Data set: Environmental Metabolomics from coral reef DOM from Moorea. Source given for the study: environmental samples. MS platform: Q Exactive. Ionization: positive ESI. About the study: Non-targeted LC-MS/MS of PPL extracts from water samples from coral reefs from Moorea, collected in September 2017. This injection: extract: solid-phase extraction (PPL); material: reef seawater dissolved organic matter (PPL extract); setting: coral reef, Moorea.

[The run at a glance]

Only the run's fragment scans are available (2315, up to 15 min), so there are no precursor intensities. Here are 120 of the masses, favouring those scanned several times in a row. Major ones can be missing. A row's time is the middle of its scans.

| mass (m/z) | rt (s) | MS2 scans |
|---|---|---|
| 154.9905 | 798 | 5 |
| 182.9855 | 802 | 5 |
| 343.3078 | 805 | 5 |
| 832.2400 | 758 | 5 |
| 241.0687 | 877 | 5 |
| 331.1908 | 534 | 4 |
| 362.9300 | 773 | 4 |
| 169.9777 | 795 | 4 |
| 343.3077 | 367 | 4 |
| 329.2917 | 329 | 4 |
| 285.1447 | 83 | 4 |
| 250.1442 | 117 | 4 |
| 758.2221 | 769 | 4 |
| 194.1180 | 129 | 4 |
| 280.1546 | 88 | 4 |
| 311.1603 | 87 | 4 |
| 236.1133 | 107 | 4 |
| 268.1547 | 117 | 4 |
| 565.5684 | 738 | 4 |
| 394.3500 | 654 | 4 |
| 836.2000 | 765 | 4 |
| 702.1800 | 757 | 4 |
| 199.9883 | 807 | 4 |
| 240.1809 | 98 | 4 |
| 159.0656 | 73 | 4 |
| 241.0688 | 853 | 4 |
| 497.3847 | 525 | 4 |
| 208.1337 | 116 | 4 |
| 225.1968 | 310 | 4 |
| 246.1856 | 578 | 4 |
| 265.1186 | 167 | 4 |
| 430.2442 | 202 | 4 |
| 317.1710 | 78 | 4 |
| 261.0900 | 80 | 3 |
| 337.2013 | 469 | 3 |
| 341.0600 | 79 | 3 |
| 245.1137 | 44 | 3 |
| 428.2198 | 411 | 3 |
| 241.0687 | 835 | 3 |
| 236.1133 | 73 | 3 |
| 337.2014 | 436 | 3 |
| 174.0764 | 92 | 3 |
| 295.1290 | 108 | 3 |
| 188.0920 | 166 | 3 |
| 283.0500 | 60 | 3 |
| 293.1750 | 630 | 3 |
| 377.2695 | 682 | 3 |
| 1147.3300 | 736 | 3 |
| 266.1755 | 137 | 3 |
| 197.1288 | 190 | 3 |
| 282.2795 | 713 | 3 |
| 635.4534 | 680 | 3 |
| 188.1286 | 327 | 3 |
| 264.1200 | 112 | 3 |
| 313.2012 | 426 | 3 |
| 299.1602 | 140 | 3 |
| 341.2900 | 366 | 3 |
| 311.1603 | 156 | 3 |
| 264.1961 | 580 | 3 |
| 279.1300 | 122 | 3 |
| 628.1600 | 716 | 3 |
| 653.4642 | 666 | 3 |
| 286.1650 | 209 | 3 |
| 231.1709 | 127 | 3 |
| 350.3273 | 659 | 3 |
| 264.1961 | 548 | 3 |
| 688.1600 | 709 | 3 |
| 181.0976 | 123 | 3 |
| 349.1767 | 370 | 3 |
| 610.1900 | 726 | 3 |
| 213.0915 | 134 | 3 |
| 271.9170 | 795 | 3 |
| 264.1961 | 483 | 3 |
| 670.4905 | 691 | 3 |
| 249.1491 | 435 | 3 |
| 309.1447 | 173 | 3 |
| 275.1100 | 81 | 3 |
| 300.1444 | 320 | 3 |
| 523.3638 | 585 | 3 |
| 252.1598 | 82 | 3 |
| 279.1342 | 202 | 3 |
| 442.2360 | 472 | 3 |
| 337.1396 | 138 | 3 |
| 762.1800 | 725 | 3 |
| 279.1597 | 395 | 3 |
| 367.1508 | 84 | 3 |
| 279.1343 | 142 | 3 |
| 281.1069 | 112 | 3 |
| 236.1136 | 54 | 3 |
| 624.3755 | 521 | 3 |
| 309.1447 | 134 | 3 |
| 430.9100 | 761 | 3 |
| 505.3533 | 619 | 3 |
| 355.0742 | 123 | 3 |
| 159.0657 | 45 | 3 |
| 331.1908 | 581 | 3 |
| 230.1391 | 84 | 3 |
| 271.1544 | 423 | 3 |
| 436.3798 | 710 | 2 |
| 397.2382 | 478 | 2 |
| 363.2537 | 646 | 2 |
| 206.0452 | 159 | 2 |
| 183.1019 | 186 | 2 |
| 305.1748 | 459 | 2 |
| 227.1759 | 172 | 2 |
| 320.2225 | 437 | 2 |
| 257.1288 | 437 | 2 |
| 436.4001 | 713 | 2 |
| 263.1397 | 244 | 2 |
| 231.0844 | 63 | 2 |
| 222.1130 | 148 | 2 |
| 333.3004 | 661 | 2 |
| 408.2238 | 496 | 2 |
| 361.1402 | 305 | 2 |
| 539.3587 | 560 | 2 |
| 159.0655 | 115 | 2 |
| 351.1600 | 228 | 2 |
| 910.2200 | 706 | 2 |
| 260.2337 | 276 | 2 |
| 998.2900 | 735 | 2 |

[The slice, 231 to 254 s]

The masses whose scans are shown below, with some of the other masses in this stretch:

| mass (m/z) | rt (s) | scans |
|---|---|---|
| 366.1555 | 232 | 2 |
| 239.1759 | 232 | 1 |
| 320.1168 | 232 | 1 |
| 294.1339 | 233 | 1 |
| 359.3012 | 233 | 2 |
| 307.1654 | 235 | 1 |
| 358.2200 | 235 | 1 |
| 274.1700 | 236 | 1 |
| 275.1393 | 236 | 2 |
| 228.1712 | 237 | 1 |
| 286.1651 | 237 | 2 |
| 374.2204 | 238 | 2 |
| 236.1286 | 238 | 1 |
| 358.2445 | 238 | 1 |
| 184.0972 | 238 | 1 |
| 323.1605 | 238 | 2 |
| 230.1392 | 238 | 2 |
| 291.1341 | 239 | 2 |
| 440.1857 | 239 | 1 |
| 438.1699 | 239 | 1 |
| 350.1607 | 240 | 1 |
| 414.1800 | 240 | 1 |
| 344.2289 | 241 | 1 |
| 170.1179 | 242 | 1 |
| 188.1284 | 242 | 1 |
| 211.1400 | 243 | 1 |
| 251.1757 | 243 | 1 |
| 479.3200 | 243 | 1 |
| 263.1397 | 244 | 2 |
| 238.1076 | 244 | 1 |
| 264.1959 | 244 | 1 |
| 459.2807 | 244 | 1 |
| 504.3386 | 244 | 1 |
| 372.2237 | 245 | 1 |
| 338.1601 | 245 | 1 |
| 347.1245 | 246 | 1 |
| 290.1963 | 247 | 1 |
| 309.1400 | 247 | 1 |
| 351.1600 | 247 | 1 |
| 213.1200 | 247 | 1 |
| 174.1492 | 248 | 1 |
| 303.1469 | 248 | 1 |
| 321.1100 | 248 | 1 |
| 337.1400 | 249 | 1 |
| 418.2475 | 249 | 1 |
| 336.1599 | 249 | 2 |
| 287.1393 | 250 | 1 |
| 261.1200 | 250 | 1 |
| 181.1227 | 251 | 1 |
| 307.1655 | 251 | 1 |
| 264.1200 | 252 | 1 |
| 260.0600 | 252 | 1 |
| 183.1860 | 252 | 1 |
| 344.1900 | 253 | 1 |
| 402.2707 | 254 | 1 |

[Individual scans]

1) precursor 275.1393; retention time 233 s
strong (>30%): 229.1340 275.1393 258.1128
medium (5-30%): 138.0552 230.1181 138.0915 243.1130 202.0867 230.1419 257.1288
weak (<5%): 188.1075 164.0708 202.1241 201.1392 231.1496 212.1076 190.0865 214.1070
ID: The ion is C15H19N2O3+.
Annotated peaks:
275.1393: C15H19N2O3+ (precursor)
258.1128: C15H16NO3+
257.1288: C15H17N2O2+
243.1130: C14H15N2O2+
230.1419: C14H18N2O+•
230.1181: C14H16NO2+
229.1340: C14H17N2O+
202.0867: C12H12NO2+
188.1075: C12H14NO+
164.0708: C9H10NO2+
138.0915: C8H12NO+
138.0552: C7H8NO2+

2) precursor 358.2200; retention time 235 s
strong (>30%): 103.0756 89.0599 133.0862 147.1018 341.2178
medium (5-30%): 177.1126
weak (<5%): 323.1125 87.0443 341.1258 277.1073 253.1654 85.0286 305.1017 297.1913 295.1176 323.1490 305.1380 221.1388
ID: Fragments with one fitting formula: 147.1018 C7H15O3+, 133.0862 C6H13O3+, 103.0756 C5H11O2+, 89.0599 C4H9O2+. Commonly read as 133.0862 (polyethylene glycol unit), 89.0599 (polyethylene glycol unit), though other structures fit. Formula: undetermined. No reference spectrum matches.

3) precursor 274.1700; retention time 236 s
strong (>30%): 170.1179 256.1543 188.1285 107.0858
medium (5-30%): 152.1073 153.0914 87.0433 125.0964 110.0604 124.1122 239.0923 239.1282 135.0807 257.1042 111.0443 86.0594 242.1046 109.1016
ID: Fragments with one fitting formula: 152.1073 C9H14NO+, 125.0964 C8H13O+, 124.1122 C8H14N+, 110.0604 C6H8NO+, 109.1016 C8H13+, 107.0858 C8H11+. Formula: undetermined. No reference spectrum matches.

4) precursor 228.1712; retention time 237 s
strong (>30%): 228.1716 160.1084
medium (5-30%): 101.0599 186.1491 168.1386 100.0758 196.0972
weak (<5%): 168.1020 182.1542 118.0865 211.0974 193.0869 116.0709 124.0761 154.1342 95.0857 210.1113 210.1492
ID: The ion is C11H22N3O2+. Likely class: Fatty Acyls.
Annotated peaks:
228.1716: C11H22N3O2+ (precursor)
186.1491: C10H20NO2+
168.1386: C10H18NO+
168.1020: C9H14NO2+
160.1084: C6H14N3O2+
154.1342: C8H16N3+
124.0761: C7H10NO+
118.0865: C5H12NO2+
116.0709: C5H10NO2+
101.0599: C5H9O2+
100.0758: C5H10NO+

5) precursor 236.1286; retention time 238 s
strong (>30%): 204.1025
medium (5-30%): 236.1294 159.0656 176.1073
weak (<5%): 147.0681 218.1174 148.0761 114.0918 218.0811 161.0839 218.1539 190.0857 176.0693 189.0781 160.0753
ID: The ion is C13H18NO3+.
Annotated peaks:
236.1294: C13H18NO3+ (precursor)
204.1025: C12H14NO2+
176.1073: C11H14NO+

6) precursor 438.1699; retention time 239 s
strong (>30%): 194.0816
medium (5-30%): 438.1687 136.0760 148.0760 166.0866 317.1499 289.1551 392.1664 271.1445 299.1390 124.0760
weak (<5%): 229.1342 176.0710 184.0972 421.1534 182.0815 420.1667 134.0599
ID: Likely formula C20H27N3O6S ([M+H]+, ion C20H28N3O6S+).
Annotated peaks:
438.1687: C20H28N3O6S+ (precursor)
317.1499: C17H21N2O4+
299.1390: C17H19N2O3+
289.1551: C16H21N2O3+
271.1445: C16H19N2O2+
194.0816: C10H12NO3+
166.0866: C9H12NO2+
148.0760: C9H10NO+
136.0760: C8H10NO+
124.0760: C7H10NO+

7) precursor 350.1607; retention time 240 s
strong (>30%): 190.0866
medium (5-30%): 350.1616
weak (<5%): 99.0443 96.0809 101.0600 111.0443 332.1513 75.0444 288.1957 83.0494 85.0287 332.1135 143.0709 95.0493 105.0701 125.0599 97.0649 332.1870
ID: Likely formula C18H23NO6 ([M+H]+, ion C18H24NO6+).
Annotated peaks:
350.1616: C18H24NO6+ (precursor)
190.0866: C11H12NO2+

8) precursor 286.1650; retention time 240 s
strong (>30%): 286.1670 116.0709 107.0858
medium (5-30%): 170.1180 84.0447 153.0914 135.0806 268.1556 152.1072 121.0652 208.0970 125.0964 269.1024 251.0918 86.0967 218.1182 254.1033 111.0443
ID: The ion is C14H24NO5+.
Annotated peaks:
286.1670: C14H24NO5+ (precursor)
268.1556: C14H22NO4+
218.1182: C13H16NO2+
208.0970: C11H14NO3+
170.1180: C9H16NO2+
153.0914: C9H13O2+
152.1072: C9H14NO+
135.0806: C9H11O+
125.0964: C8H13O+
121.0652: C8H9O+
116.0709: C5H10NO2+
111.0443: C6H7O2+
107.0858: C8H11+
86.0967: C5H12N+
84.0447: C4H6NO+

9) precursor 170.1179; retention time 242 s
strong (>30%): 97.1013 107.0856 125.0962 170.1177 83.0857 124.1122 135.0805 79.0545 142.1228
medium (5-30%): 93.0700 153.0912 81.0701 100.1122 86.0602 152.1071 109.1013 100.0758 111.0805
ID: The ion is C9H16NO2+.
Annotated peaks:
170.1177: C9H16NO2+ (precursor)
153.0912: C9H13O2+
152.1071: C9H14NO+
142.1228: C8H16NO+
135.0805: C9H11O+
125.0962: C8H13O+
124.1122: C8H14N+
111.0805: C7H11O+
109.1013: C8H13+
107.0856: C8H11+
100.1122: C6H14N+
100.0758: C5H10NO+
97.1013: C7H13+
93.0700: C7H9+
86.0602: C4H8NO+
83.0857: C6H11+
81.0701: C6H9+
79.0545: C6H7+

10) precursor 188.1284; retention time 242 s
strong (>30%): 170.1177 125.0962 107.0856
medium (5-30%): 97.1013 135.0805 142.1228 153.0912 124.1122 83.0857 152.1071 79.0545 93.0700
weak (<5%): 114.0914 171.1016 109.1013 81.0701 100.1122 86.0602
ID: [M+H]+ of C9H17NO3; best candidate, uncertain: 9-amino-9-oxononanoic acid, NC(=O)CCCCCCCC(=O)O. Likely class: Fatty Acyls.
Annotated peaks:
170.1177: C9H16NO2+
153.0912: C9H13O2+
152.1071: C9H14NO+
142.1228: C8H16NO+
135.0805: C9H11O+
125.0962: C8H13O+
124.1122: C8H14N+
107.0856: C8H11+
97.1013: C7H13+
93.0700: C7H9+
83.0857: C6H11+
79.0545: C6H7+
Chance of each structure for C9H17NO3 [M+H]+:
9-amino-9-oxononanoic acid, NC(=O)CCCCCCCC(=O)O 0.53
8-amino-7-oxononanoic acid, CC(N)C(=O)CCCCCC(=O)O 0.07
8-amino-2-methyl-8-oxooctanoic acid, CC(CCCCCC(N)=O)C(=O)O 0.05
none of these 0.35

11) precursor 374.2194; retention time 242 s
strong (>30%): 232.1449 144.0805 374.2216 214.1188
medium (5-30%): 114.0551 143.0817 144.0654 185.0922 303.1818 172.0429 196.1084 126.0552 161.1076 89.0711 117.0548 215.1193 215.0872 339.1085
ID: Fragments with one fitting formula: 161.1076 C10H13N2+, 144.0654 C6H10NO3+, 143.0817 C6H11N2O2+, 126.0552 C6H8NO2+, 117.0548 C5H9O3+, 114.0551 C5H8NO2+, 89.0711 C3H9N2O+. Formula: undetermined. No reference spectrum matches.

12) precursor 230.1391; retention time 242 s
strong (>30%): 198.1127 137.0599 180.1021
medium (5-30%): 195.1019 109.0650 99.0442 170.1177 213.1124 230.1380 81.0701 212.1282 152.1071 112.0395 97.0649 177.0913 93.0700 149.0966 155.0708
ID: Likely formula C11H19NO4 ([M+H]+, ion C11H20NO4+).
Annotated peaks:
230.1380: C11H20NO4+ (precursor)
213.1124: C11H17O4+
212.1282: C11H18NO3+
198.1127: C10H16NO3+
195.1019: C11H15O3+
180.1021: C10H14NO2+
177.0913: C11H13O2+
170.1177: C9H16NO2+
155.0708: C8H11O3+
152.1071: C9H14NO+
149.0966: C10H13O+
137.0599: C8H9O2+
112.0395: C5H6NO2+
109.0650: C7H9O+
99.0442: C5H7O2+
97.0649: C6H9O+
93.0700: C7H9+
81.0701: C6H9+

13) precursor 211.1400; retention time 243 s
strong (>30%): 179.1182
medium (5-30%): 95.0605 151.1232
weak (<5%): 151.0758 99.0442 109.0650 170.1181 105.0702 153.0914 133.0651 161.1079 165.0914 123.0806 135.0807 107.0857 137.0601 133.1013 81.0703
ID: Formula: undetermined. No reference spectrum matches.

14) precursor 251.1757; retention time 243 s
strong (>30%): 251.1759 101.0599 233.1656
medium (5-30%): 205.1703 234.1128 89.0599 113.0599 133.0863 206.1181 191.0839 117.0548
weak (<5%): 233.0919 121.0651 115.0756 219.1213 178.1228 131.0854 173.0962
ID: Likely formula C14H22N2O2 ([M+H]+, ion C14H23N2O2+).
Annotated peaks:
251.1759: C14H23N2O2+ (precursor)
233.1656: C14H21N2O+
206.1181: C12H16NO2+
205.1703: C13H21N2+
178.1228: C11H16NO+
173.0962: C12H13O+
131.0854: C10H11+
121.0651: C8H9O+
115.0756: C6H11O2+
113.0599: C6H9O2+
101.0599: C5H9O2+

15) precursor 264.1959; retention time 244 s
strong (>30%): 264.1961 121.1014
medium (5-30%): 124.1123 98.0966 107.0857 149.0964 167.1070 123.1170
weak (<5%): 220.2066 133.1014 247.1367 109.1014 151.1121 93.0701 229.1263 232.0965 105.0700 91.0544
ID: The ion is C16H26NO2+.
Annotated peaks:
264.1961: C16H26NO2+ (precursor)
220.2066: C15H26N+
167.1070: C10H15O2+
151.1121: C10H15O+
149.0964: C10H13O+
133.1014: C10H13+
124.1123: C8H14N+
123.1170: C9H15+
121.1014: C9H13+
109.1014: C8H13+
107.0857: C8H11+
105.0700: C8H9+
98.0966: C6H12N+
93.0701: C7H9+
91.0544: C7H7+

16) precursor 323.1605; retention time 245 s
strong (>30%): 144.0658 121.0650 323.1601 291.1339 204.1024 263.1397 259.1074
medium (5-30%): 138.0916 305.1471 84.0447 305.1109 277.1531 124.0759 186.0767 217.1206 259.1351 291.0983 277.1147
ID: Likely formula C16H22N2O5 ([M+H]+, ion C16H23N2O5+).
Annotated peaks:
323.1601: C16H23N2O5+ (precursor)
291.1339: C15H19N2O4+
263.1397: C14H19N2O3+
259.1074: C14H15N2O3+
204.1024: C12H14NO2+
186.0767: C8H12NO4+
144.0658: C6H10NO3+
138.0916: C8H12NO+
124.0759: C7H10NO+
121.0650: C8H9O+
84.0447: C4H6NO+
Chance of each structure for C16H22N2O5 [M+H]+:
COC(=O)C(CCC(=O)NCCc1ccc(O)cc1)NC(C)=O (in silico) 0.13
none of these 0.87

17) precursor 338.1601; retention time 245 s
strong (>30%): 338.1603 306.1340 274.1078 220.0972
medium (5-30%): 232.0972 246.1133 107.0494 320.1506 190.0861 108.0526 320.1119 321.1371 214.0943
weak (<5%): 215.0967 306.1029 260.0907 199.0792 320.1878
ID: Best ion formula, uncertain: C17H24NO6+.
Annotated peaks:
338.1603: C17H24NO6+ (precursor)
320.1506: C17H22NO5+
306.1340: C16H20NO5+
274.1078: C15H16NO4+
246.1133: C14H16NO3+
232.0972: C13H14NO3+
220.0972: C12H14NO3+
190.0861: C11H12NO2+
107.0494: C7H7O+

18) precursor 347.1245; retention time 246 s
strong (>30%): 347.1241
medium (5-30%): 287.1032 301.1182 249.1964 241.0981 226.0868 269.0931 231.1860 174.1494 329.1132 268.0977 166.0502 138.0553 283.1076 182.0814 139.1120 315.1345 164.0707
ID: Likely formula C17H18N2O6 ([M+H]+, ion C17H19N2O6+).
Annotated peaks:
347.1241: C17H19N2O6+ (precursor)
329.1132: C17H17N2O5+
301.1182: C16H17N2O4+
287.1032: C15H15N2O4+
283.1076: C16H15N2O3+
269.0931: C15H13N2O3+
268.0977: C16H14NO3+
241.0981: C14H13N2O2+
226.0868: C14H12NO2+
182.0814: C9H12NO3+
166.0502: C8H8NO3+
164.0707: C9H10NO2+
139.1120: C9H15O+
138.0553: C7H8NO2+

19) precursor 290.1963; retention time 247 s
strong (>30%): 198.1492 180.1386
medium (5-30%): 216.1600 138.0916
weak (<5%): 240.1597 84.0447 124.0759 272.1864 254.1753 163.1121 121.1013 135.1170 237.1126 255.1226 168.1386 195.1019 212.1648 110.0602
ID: Best ion formula, uncertain: C14H28NO5+.
Annotated peaks:
240.1597: C13H22NO3+
216.1600: C11H22NO3+
198.1492: C11H20NO2+
180.1386: C11H18NO+
138.0916: C8H12NO+
124.0759: C7H10NO+
84.0447: C4H6NO+

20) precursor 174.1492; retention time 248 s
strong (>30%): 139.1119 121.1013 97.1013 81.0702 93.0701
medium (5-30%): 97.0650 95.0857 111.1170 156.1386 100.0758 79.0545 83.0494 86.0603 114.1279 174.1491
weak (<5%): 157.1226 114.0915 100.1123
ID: The ion is C9H20NO2+. Likely class: Fatty Acyls.
Annotated peaks:
174.1491: C9H20NO2+ (precursor)
157.1226: C9H17O2+
156.1386: C9H18NO+
139.1119: C9H15O+
121.1013: C9H13+
114.1279: C7H16N+
114.0915: C6H12NO+
111.1170: C8H15+
100.0758: C5H10NO+
97.1013: C7H13+
97.0650: C6H9O+
95.0857: C7H11+
93.0701: C7H9+
86.0603: C4H8NO+
83.0494: C5H7O+
81.0702: C6H9+
79.0545: C6H7+

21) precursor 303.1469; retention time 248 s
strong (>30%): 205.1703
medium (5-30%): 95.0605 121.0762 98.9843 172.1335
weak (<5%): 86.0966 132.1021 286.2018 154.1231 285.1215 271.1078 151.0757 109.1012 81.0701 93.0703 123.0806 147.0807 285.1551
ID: Precursor loses H3PO4 to 205.1703. Fragments with one fitting formula: 172.1335 C9H18NO2+, 121.0762 C7H9N2+, 95.0605 C5H7N2+. Candidate ion formulas, none certain: C13H24N2O4P+ 0.19. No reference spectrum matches.

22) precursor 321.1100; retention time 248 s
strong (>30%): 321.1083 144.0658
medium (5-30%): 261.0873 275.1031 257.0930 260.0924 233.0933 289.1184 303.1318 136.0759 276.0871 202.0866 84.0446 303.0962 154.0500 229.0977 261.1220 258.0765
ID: The ion is C15H17N2O6+.
Annotated peaks:
321.1083: C15H17N2O6+ (precursor)
276.0871: C14H14NO5+
275.1031: C14H15N2O4+
261.0873: C13H13N2O4+
260.0924: C14H14NO4+
258.0765: C14H12NO4+
257.0930: C14H13N2O3+
233.0933: C12H13N2O3+
229.0977: C13H13N2O2+
202.0866: C12H12NO2+
154.0500: C7H8NO3+
144.0658: C6H10NO3+
136.0759: C8H10NO+
84.0446: C4H6NO+

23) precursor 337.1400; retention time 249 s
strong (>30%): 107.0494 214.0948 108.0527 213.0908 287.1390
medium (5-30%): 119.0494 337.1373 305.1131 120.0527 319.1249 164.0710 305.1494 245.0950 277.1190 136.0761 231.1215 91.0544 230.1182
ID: Best ion formula, uncertain: C16H21N2O6+.
Annotated peaks:
337.1373: C16H21N2O6+ (precursor)
305.1131: C15H17N2O5+
277.1190: C14H17N2O4+
230.1182: C14H16NO2+
214.0948: C9H14N2O4+•
213.0908: C14H13O2+
164.0710: C9H10NO2+
136.0761: C8H10NO+
119.0494: C8H7O+
107.0494: C7H7O+
91.0544: C7H7+

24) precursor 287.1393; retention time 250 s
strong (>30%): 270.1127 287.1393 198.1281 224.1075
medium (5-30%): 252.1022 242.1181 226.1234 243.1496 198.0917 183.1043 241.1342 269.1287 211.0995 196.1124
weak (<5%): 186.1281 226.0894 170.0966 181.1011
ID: The ion is C16H19N2O3+.
Annotated peaks:
287.1393: C16H19N2O3+ (precursor)
270.1127: C16H16NO3+
269.1287: C16H17N2O2+
252.1022: C16H14NO2+
243.1496: C15H19N2O+
242.1181: C15H16NO2+
241.1342: C15H17N2O+
226.1234: C15H16NO+
224.1075: C15H14NO+
198.1281: C14H16N+
198.0917: C13H12NO+
196.1124: C14H14N+
186.1281: C13H16N+
183.1043: C13H13N+•
170.0966: C12H12N+

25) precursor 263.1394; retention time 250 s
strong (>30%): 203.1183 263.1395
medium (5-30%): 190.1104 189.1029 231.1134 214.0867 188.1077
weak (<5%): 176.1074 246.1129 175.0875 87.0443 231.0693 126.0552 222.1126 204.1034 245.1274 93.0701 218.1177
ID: The ion is C14H19N2O3+.
Annotated peaks:
263.1395: C14H19N2O3+ (precursor)
231.1134: C13H15N2O2+
214.0867: C13H12NO2+
203.1183: C12H15N2O+
190.1104: C11H14N2O+•
189.1029: C11H13N2O+
188.1077: C12H14NO+

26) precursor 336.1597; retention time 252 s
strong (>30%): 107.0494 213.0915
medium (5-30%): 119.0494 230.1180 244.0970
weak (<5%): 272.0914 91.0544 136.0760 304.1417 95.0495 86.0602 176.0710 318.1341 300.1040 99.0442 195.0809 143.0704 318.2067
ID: Likely formula C21H21NO3 ([M+H]+, ion C21H22NO3+).
Annotated peaks:
244.0970: C14H14NO3+
230.1180: C14H16NO2+
213.0915: C14H13O2+
119.0494: C8H7O+
107.0494: C7H7O+
91.0544: C7H7+

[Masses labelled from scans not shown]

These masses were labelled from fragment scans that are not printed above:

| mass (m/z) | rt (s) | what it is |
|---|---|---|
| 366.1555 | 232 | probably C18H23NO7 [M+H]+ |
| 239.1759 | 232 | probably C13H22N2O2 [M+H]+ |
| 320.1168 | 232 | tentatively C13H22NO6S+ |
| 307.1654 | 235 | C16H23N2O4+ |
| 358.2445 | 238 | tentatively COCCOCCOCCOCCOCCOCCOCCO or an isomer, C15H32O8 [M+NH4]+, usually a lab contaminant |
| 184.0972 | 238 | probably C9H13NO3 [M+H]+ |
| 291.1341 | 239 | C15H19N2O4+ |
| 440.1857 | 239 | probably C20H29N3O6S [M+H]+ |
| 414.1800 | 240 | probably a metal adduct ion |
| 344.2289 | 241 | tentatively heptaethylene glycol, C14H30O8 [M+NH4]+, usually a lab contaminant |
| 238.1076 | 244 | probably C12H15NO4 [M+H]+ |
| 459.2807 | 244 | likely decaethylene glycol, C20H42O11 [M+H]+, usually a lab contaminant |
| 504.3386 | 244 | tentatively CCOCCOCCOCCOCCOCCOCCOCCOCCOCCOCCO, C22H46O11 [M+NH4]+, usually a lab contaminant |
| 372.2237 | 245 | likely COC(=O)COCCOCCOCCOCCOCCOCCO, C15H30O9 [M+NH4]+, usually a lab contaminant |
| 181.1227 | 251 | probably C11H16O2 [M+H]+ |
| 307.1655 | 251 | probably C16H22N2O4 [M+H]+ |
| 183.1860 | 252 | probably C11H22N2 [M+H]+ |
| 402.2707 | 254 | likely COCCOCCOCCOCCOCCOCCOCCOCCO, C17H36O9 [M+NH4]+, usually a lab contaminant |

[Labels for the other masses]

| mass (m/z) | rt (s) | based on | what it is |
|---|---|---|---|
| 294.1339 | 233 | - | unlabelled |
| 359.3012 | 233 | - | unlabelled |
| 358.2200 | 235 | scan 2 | unlabelled |
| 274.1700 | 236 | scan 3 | unlabelled |
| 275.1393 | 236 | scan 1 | C15H19N2O3+ |
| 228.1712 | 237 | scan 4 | C11H22N3O2+ |
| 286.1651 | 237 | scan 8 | C14H24NO5+ |
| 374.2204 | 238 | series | probably an ethoxylated polymer, in a series with steps of C2H4O |
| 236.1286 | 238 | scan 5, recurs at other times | C13H18NO3+ (perhaps background, or a peak's tail) |
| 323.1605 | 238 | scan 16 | probably C16H22N2O5 [M+H]+ |
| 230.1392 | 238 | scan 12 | probably C11H19NO4 [M+H]+ |
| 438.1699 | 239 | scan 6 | probably C20H27N3O6S [M+H]+ |
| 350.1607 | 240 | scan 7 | probably C18H23NO6 [M+H]+ |
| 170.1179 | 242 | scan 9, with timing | probably [M+H-H2O]+ of the molecule that gives 188.1284 (tentatively 9-amino-9-oxononanoic acid) |
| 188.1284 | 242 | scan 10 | tentatively 9-amino-9-oxononanoic acid, C9H17NO3 [M+H]+ |
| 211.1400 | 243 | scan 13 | unlabelled |
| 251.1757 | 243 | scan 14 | probably C14H22N2O2 [M+H]+ |
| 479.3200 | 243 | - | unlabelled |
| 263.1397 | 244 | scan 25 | C14H19N2O3+ |
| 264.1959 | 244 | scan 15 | C16H26NO2+ |
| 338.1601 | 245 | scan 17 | tentatively C17H24NO6+ |
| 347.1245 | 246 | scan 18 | probably C17H18N2O6 [M+H]+ |
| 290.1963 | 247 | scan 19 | tentatively C14H28NO5+ |
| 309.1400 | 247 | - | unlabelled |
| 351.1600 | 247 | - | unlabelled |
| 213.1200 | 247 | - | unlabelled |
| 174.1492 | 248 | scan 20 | C9H20NO2+ |
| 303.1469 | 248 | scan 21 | unlabelled |
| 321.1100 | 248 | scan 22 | C15H17N2O6+ |
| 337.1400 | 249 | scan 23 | tentatively C16H21N2O6+ |
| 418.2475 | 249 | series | probably an ethoxylated polymer, in a series with steps of C2H4O |
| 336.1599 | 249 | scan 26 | probably C21H21NO3 [M+H]+ |
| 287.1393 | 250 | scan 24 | C16H19N2O3+ |
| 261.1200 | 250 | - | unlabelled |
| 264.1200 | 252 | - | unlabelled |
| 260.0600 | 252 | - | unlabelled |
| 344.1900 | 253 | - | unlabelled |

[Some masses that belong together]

- At 242 s, 2 masses probably come from one molecule, tentatively 9-amino-9-oxononanoic acid (C9H17NO3): 188.1284 [M+H]+ and 170.1179 [M+H-H2O]+.